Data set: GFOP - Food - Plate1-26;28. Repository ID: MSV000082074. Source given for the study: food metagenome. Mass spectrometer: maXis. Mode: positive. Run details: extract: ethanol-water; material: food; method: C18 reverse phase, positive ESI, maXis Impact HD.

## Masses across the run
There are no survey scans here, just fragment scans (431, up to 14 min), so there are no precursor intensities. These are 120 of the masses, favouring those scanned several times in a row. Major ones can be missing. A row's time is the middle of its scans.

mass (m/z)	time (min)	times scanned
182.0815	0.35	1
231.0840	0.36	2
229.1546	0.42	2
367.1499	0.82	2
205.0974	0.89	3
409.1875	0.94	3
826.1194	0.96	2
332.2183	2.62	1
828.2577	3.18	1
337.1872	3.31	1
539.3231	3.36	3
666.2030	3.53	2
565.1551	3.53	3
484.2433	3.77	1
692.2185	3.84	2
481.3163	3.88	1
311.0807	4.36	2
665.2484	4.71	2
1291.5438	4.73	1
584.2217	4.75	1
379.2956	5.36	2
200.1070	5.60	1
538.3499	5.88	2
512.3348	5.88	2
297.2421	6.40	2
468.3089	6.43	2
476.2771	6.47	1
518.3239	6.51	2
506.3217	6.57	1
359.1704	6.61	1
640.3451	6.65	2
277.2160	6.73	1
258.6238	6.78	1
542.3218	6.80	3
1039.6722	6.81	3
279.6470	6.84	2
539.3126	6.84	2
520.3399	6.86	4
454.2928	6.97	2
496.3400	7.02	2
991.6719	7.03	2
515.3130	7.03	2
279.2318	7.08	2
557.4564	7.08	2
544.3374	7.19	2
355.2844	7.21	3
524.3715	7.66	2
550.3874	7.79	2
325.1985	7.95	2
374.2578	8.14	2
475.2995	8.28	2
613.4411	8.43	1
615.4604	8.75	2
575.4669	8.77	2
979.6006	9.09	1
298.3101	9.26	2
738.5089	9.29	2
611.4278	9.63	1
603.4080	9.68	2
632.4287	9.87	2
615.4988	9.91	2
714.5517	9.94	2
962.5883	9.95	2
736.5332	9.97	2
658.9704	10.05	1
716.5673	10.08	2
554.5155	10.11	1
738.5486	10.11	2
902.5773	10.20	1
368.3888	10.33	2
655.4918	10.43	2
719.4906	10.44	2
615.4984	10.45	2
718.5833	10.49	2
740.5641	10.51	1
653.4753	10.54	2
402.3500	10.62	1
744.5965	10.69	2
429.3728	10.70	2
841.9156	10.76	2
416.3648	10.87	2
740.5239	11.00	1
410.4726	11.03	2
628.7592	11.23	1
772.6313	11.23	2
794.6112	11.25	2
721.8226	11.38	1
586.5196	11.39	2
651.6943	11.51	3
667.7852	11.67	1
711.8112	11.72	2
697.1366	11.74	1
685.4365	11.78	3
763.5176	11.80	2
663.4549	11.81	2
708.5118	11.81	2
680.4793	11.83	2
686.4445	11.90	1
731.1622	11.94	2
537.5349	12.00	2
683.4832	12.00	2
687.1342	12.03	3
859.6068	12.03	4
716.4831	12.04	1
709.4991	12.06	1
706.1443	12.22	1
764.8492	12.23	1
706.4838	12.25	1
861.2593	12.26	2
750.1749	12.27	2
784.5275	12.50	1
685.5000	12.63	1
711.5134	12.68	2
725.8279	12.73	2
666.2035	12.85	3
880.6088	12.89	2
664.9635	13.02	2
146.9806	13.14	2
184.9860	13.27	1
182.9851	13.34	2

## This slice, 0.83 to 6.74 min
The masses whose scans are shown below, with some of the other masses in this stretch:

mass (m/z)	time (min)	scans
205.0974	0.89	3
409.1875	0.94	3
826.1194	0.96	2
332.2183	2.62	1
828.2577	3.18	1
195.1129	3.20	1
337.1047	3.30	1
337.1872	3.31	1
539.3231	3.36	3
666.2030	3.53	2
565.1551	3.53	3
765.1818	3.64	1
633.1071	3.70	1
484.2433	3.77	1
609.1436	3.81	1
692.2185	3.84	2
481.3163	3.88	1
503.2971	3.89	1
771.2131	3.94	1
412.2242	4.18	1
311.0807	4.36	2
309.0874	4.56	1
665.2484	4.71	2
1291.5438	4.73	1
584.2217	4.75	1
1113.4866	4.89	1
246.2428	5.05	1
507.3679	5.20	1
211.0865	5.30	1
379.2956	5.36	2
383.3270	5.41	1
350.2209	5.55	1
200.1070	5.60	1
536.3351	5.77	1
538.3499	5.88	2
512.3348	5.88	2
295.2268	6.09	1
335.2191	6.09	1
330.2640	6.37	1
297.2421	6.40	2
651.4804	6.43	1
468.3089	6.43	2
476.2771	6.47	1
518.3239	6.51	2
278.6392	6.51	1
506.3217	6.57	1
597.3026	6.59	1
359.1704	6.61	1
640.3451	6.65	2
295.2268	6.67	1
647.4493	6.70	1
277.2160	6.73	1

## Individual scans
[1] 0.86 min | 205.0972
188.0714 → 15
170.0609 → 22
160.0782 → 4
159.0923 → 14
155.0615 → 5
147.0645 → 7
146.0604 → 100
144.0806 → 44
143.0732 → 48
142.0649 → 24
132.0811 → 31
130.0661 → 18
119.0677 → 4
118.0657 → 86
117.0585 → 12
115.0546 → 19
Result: Neutral formula C11H12N2O2 ([M+H]+); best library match Tryptophan, SMILES NC(Cc1c[nH]c2ccccc12)C(=O)O.
Annotated peaks: 188.0714 C11H10NO2+ loss of NH3; 170.0609 C11H8NO+ loss of H2O + NH3; 159.0923 C10H11N2+ tryptophan immonium; 146.0604 C9H8NO+ loss of C2H5NO; 144.0806 C10H10N+ loss of CH3NO2; 143.0732 C10H9N+•; 142.0649 C10H8N+ loss of CH5NO2; 132.0811 C9H10N+ (*Cc1c[nH]c2ccccc12); 130.0661 C9H8N+ indolylmethyl (quinolinium); 118.0657 C8H8N+ (*c1c[nH]c2ccccc12); 117.0585 C8H7N+•; 115.0546 C9H7+ loss of C2H6N2O2

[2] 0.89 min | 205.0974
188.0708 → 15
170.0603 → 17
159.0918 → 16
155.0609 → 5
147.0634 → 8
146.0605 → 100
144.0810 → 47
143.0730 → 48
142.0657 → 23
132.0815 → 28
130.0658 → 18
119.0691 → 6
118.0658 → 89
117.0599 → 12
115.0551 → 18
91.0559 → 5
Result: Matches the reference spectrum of Tryptophan. Formula C11H12N2O2, ion [M+H]+, structure NC(Cc1c[nH]c2ccccc12)C(=O)O. Belongs to Indoles and derivatives.
Annotated peaks: 188.0708 C11H10NO2+ loss of NH3; 170.0603 C11H8NO+ loss of H2O + NH3; 159.0918 C10H11N2+ tryptophan immonium; 146.0605 C9H8NO+ loss of C2H5NO; 144.0810 C10H10N+ loss of CH3NO2; 143.0730 C10H9N+•; 142.0657 C10H8N+ loss of CH5NO2; 132.0815 C9H10N+ (*Cc1c[nH]c2ccccc12); 130.0658 C9H8N+ indolylmethyl (quinolinium); 118.0658 C8H8N+ (*c1c[nH]c2ccccc12); 115.0551 C9H7+ loss of C2H6N2O2

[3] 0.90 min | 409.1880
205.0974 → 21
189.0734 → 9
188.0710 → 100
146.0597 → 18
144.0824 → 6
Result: Elutes with scan 1, and the two masses fit one molecule, C11H12N2O2, as [M+H]+ there and [2M+H]+ here. The ion is then C22H25N4O4+.
Annotated peaks: 205.0974 C11H13N2O2+; 188.0710 C11H10NO2+; 146.0597 C7H6N4+•; 144.0824 C10H10N+

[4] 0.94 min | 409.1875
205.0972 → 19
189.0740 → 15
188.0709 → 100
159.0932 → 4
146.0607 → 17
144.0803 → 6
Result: Elutes with scan 1, and together they fit one molecule, C11H12N2O2, as [M+H]+ there and [2M+H]+ here. The ion is then C22H25N4O4+.
Annotated peaks: 205.0972 C11H13N2O2+; 188.0709 C11H10NO2+; 159.0932 C10H11N2+; 146.0607 C9H8NO+

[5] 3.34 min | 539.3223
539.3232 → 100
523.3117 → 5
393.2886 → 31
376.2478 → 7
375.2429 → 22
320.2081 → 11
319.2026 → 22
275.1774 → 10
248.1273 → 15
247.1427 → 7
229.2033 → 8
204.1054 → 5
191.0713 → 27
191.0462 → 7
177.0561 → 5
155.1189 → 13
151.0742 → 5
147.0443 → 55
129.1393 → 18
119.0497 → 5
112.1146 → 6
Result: Likely formula C30H42N4O5 ([M+H]+, ion C30H43N4O5+). (p = 0.97).
Structure candidates for C30H42N4O5 [M+H]+, most likely first: COc1ccc(C=CC(=O)N2CCCCNCCCNC(c3ccc(O)cc3)CC(=O)NCCC2)cc1OC (in silico) 0.13; something else 0.87
Annotated peaks: 539.3232 C30H43N4O5+ precursor; 393.2886 C21H37N4O3+; 375.2429 C22H33NO4+•; 319.2026 C18H27N2O3+; 275.1774 C16H23N2O2+; 248.1273 C12H16N4O2+•; 229.2033 C11H25N4O+; 191.0713 C11H11O3+; 191.0462 C9H7N2O3+; 177.0561 C10H9O3+; 155.1189 C8H15N2O+; 147.0443 C9H7O2+; 129.1393 C7H17N2+; 119.0497 C8H7O+

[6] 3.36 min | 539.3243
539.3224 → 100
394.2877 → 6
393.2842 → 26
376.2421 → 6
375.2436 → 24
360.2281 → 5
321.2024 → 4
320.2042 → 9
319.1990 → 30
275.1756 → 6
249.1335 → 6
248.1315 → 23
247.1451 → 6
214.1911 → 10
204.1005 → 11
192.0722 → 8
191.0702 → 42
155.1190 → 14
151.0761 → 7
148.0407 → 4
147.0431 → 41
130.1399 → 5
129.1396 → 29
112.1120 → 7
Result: Likely formula C30H42N4O5 ([M+H]+, ion C30H43N4O5+). (p = 0.98).
Structure candidates for C30H42N4O5 [M+H]+, most likely first: COc1ccc(C=CC(=O)N2CCCCNCCCNC(c3ccc(O)cc3)CC(=O)NCCC2)cc1OC (in silico) 0.13; something else 0.87
Annotated peaks: 539.3224 C30H43N4O5+ precursor; 376.2421 C26H32O2+•; 375.2436 C25H31N2O+; 319.1990 C13H27N4O5+; 248.1315 C17H16N2+•; 247.1451 C14H19N2O2+; 191.0702 C9H9N3O2+•; 155.1190 C8H15N2O+; 151.0761 C9H11O2+; 148.0407 C8H6NO2+; 147.0431 C7H5N3O+•; 129.1396 C7H17N2+; 112.1120 C7H14N+

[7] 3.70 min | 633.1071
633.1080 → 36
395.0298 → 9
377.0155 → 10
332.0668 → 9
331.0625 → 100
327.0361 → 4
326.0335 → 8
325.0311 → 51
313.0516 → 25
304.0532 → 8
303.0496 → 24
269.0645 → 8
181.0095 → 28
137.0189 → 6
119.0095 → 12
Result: Likely formula C26H26O17 ([M+Na]+, ion C26H26NaO17+). (p = 0.74). Likely class: Flavonoids.
Structure candidates for C26H26O17 [M+Na]+, most likely first: O=C(O)C1OC(Oc2c(-c3ccc(O)c(O)c3)oc3cc(O)cc(O)c3c2=O)C(OC2OCC(O)(CO)C2O)C(O)C1O 0.11; O=C(O)C1OC(Oc2c(-c3ccc(O)c(O)c3)oc3cc(O)cc(O)c3c2=O)C(OC2OCC(O)C(O)C2O)C(O)C1O 0.04; O=C(O)C1OC(OCC2OC(Oc3c(-c4ccc(O)c(O)c4)oc4cc(O)cc(O)c4c3=O)C(O)C2O)C(O)C(O)C1O (in silico) 0.03; something else 0.82
Annotated peaks: 633.1080 C26H26NaO17+ precursor; 377.0155 C16H9O11+; 331.0625 C20H11O5+; 303.0496 C13H12NaO7+; 269.0645 C10H14NaO7+

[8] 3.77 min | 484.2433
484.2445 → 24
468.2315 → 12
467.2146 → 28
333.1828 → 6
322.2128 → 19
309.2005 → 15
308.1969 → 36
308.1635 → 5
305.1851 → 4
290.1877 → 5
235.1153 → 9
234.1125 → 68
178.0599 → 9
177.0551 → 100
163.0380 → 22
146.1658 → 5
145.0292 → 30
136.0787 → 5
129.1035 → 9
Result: Ion formula C26H34N3O6+; adduct and structure open.

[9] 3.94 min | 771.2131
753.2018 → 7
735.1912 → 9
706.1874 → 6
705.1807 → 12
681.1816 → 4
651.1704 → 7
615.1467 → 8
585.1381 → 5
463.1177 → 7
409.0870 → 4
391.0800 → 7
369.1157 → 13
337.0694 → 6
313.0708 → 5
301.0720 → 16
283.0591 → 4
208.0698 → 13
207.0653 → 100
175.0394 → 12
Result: Ion formula C37H39O18+; adduct and structure open. A better scan would help confirm this. (p = 0.96).
Annotated peaks: 301.0720 C16H13O6+; 207.0653 C11H11O4+; 175.0394 C10H7O3+

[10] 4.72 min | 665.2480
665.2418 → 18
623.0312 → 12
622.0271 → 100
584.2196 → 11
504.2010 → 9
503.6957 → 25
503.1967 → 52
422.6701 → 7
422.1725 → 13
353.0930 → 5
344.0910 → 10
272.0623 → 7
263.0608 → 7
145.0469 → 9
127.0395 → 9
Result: Mass differences fit C6H10O5 to 503.1967. Fragments with one fitting formula: 127.0395 C6H7O3+.

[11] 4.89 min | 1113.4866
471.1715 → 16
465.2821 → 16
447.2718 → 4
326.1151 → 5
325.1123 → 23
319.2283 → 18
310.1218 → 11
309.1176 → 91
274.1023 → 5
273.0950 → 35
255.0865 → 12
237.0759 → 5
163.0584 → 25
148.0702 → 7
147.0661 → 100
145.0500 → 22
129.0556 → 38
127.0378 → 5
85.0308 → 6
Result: Fragments with one fitting formula: 147.0661 C6H11O4+, 129.0556 C6H9O3+.

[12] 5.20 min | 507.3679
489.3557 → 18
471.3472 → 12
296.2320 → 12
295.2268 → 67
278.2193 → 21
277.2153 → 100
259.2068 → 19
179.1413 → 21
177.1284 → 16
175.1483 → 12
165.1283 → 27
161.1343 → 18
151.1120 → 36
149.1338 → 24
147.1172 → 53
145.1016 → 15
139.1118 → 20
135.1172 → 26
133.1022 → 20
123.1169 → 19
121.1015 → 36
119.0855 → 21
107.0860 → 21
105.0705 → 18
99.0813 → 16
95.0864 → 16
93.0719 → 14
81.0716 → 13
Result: Ion formula C30H51O6+; adduct and structure open. (p = 0.98).
Annotated peaks: 259.2068 C18H27O+; 177.1284 C12H17O+; 175.1483 C13H19+; 165.1283 C11H17O+; 151.1120 C10H15O+; 149.1338 C11H17+; 147.1172 C11H15+; 145.1016 C11H13+; 139.1118 C9H15O+; 135.1172 C10H15+; 133.1022 C10H13+; 123.1169 C9H15+; 121.1015 C9H13+; 119.0855 C9H11+; 107.0860 C8H11+; 105.0705 C8H9+; 99.0813 C6H11O+; 95.0864 C7H11+

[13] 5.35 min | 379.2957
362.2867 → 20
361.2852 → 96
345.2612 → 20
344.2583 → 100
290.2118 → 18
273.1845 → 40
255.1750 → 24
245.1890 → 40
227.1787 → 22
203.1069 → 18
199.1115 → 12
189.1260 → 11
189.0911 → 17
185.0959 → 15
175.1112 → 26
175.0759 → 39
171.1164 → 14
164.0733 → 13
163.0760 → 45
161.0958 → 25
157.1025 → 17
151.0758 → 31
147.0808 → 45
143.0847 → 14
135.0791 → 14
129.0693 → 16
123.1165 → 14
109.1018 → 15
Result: Best ion formula, uncertain: C22H39N2O3+.

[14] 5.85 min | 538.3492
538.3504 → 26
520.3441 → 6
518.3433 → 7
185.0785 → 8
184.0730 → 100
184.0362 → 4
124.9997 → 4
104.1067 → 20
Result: Likely formula C26H52NO8P ([M+H]+, ion C26H53NO8P+). (p = 0.87). Likely class: Glycerophospholipids. A better scan would help confirm this.
Annotated peaks: 538.3504 C26H53NO8P+ precursor; 520.3441 C26H51NO7P+ loss of H2O; 124.9997 C2H6O4P+; 104.1067 C5H14NO+

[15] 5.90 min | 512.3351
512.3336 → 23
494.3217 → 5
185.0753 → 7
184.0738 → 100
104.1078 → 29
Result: A weak lead: LPC 16:0;O, C24H50NO8P, [M+H]+. (p = 0.97).
Annotated peaks: 512.3336 C24H51NO8P+ precursor; 184.0738 C5H15NO4P+; 104.1078 C5H14NO+

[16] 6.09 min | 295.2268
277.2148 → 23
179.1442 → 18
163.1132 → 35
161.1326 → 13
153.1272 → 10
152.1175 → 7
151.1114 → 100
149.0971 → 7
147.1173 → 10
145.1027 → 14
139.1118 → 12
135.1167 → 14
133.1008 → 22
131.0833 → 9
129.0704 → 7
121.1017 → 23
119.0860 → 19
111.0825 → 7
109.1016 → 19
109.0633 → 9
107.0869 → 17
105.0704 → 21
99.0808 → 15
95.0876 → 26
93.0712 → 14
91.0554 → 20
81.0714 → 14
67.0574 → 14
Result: Ion formula C18H31O3+; adduct and structure open. (p = 1.00).
Annotated peaks: 179.1442 C12H19O+; 163.1132 C11H15O+; 161.1326 C12H17+; 153.1272 C10H17O+; 149.0971 C10H13O+; 147.1173 C11H15+; 145.1027 C11H13+; 139.1118 C9H15O+; 135.1167 C10H15+; 129.0704 C10H9+; 121.1017 C9H13+; 119.0860 C9H11+; 109.1016 C8H13+; 107.0869 C8H11+; 105.0704 C8H9+; 99.0808 C6H11O+; 93.0712 C7H9+; 91.0554 C7H7+

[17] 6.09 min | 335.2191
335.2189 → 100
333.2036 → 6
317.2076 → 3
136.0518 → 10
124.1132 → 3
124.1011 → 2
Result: Ion formula C18H32NaO4+; adduct and structure open. A better scan would help confirm this.

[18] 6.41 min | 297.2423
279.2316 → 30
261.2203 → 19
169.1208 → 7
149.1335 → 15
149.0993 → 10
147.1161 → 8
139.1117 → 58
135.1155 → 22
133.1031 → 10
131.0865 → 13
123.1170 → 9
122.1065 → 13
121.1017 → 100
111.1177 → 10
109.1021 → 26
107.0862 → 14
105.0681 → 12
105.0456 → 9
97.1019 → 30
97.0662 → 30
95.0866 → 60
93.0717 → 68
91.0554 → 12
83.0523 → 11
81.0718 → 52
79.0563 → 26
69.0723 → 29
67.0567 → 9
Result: Ion formula C18H33O3+; adduct and structure open. A better scan would help confirm this. (p = 0.97).
Annotated peaks: 149.1335 C11H17+; 139.1117 C9H15O+; 131.0865 C10H11+; 123.1170 C9H15+; 121.1017 C9H13+; 111.1177 C8H15+; 109.1021 C8H13+; 107.0862 C8H11+; 97.1019 C7H13+; 97.0662 C6H9O+; 95.0866 C7H11+; 91.0554 C7H7+

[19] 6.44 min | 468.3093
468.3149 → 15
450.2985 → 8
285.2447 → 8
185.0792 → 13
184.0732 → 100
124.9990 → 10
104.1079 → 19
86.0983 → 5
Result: LPC 14:0, C22H46NO7P, [M+H]+; lysophosphatidylcholine by its class-specific fragments.
Annotated peaks: 468.3149 C22H47NO7P+ precursor; 450.2985 C22H45NO6P+ loss of H2O; 285.2447 C17H33O3+; 104.1079 C5H14NO+

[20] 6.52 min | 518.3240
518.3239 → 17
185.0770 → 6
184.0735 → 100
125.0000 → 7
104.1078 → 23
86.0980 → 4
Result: Fragments are those of a lysophosphatidylcholine. Mass fits LPC 18:3, C26H48NO7P, as [M+H]+.
Annotated peaks: 518.3239 C26H49NO7P+ precursor; 184.0735 C5H15NO4P+; 125.0000 C2H6O4P+; 104.1078 C5H14NO+

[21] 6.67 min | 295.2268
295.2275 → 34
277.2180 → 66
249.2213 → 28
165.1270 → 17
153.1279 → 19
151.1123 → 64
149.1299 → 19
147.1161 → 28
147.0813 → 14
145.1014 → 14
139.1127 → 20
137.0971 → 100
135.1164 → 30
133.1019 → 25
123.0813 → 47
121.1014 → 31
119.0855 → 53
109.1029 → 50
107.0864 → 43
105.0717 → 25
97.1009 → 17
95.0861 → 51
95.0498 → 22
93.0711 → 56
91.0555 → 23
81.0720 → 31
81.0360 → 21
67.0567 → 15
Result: Ion formula C18H31O3+; adduct and structure open. (p = 1.00).
Annotated peaks: 295.2275 C18H31O3+ precursor; 277.2180 C18H29O2+ loss of H2O; 153.1279 C10H17O+; 151.1123 C10H15O+; 147.0813 C10H11O+; 145.1014 C11H13+; 139.1127 C9H15O+; 137.0971 C9H13O+; 133.1019 C10H13+; 123.0813 C8H11O+; 121.1014 C9H13+; 119.0855 C9H11+; 107.0864 C8H11+; 97.1009 C7H13+; 95.0861 C7H11+; 95.0498 C6H7O+; 93.0711 C7H9+; 91.0555 C7H7+

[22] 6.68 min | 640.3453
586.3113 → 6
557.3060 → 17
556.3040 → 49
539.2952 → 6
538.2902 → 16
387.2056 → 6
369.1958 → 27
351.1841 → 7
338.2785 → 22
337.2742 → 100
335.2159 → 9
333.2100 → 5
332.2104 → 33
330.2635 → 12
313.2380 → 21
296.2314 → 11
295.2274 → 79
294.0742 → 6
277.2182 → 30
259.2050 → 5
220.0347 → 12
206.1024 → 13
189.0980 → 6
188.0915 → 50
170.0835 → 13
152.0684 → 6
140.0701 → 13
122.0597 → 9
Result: [M+H]+ of C29H54NO12P; a weak lead is CCCCCC=CCC=CCCCCCCCC(=O)OCC(O)COP(=O)(O)OCCNCC1(O)OCC(O)C(O)C1O or something close to it. (p = 0.51). Likely class: Glycerophospholipids. A better scan would help confirm this.
Structure candidates for C29H54NO12P [M+H]+, most likely first: CCCCCC=CCC=CCCCCCCCC(=O)OCC(O)COP(=O)(O)OCCNCC1(O)OCC(O)C(O)C1O 0.40; CCCCCC=CCC=CCCCCCCCC(=O)OC(CO)COP(=O)(O)OCCNCC1(O)OCC(O)C(O)C1O 0.25; Hexosyl LPE 18:2, CCCCCC=CCC=CCCCCCCCC(=O)OC(CO)COP(=O)(O)OCCNC1OC(CO)C(O)C(O)C1O 0.05; something else 0.30
Annotated peaks: 337.2742 C21H37O3+; 313.2380 C18H33O4+; 295.2274 C18H31O3+; 294.0742 C10H17NO7P+; 277.2182 C18H29O2+; 206.1024 C8H16NO5+; 122.0597 C7H8NO+

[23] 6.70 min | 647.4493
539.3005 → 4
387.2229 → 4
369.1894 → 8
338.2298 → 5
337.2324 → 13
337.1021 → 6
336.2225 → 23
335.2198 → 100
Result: Ion formula C36H64NaO8+; adduct and structure open. (p = 0.98).
Annotated peaks: 369.1894 C17H30NaO7+; 335.2198 C18H32NaO4+

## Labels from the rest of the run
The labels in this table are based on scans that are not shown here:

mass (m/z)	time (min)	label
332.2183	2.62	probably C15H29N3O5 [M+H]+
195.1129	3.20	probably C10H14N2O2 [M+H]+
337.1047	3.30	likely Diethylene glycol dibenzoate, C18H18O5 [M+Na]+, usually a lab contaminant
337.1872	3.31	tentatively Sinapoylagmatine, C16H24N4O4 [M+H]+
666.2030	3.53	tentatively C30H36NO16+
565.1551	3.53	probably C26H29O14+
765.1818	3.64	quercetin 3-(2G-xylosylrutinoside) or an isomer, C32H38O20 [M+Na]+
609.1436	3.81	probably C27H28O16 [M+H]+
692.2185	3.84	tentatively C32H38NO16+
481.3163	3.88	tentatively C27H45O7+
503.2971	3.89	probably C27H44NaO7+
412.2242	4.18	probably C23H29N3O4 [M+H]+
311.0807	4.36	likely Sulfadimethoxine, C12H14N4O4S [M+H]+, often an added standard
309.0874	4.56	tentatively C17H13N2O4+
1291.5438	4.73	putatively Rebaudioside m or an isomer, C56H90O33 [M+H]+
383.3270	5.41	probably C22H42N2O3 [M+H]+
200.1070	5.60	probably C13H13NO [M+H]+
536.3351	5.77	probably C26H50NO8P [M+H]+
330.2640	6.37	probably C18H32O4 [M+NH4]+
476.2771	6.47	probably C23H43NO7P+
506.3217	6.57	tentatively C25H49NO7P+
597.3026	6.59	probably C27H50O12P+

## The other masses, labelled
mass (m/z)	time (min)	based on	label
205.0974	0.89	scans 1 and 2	putatively Tryptophan, C11H12N2O2 [M+H]+
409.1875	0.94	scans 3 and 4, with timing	probably [2M+H]+ of the molecule that gives 205.0974 (putatively Tryptophan)
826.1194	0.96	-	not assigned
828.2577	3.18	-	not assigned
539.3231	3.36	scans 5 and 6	probably C30H42N4O5 [M+H]+
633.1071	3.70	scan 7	probably C26H26O17 [M+Na]+
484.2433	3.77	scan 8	probably C26H34N3O6+
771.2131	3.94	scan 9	probably C37H39O18+
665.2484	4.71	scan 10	not assigned
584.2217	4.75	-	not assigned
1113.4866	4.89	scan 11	not assigned
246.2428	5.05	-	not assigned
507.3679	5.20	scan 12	C30H51O6+
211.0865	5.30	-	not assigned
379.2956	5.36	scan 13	tentatively C22H39N2O3+
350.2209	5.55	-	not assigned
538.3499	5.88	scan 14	probably C26H52NO8P [M+H]+
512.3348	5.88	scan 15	tentatively LPC 16:0;O, C24H50NO8P [M+H]+
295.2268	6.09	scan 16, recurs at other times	C18H31O3+ (perhaps background, or a peak's tail)
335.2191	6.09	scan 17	probably C18H32NaO4+
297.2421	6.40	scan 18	probably C18H33O3+
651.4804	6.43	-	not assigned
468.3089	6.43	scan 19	LPC 14:0, C22H46NO7P [M+H]+
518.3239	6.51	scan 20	LPC 18:3, C26H48NO7P [M+H]+
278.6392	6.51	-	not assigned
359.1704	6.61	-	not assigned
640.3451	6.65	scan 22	tentatively CCCCCC=CCC=CCCCCCCCC(=O)OCC(O)COP(=O)(O)OCCNCC1(O)OCC(O)C(O)C1O or an isomer, C29H54NO12P [M+H]+
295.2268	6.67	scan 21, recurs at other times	C18H31O3+ (perhaps background, or a peak's tail)
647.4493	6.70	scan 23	C36H64NaO8+
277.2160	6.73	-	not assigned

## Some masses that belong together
- At 0.89 min, 2 masses probably come from one molecule, putatively Tryptophan (C11H12N2O2): 205.0974 [M+H]+ and 409.1875 [2M+H]+.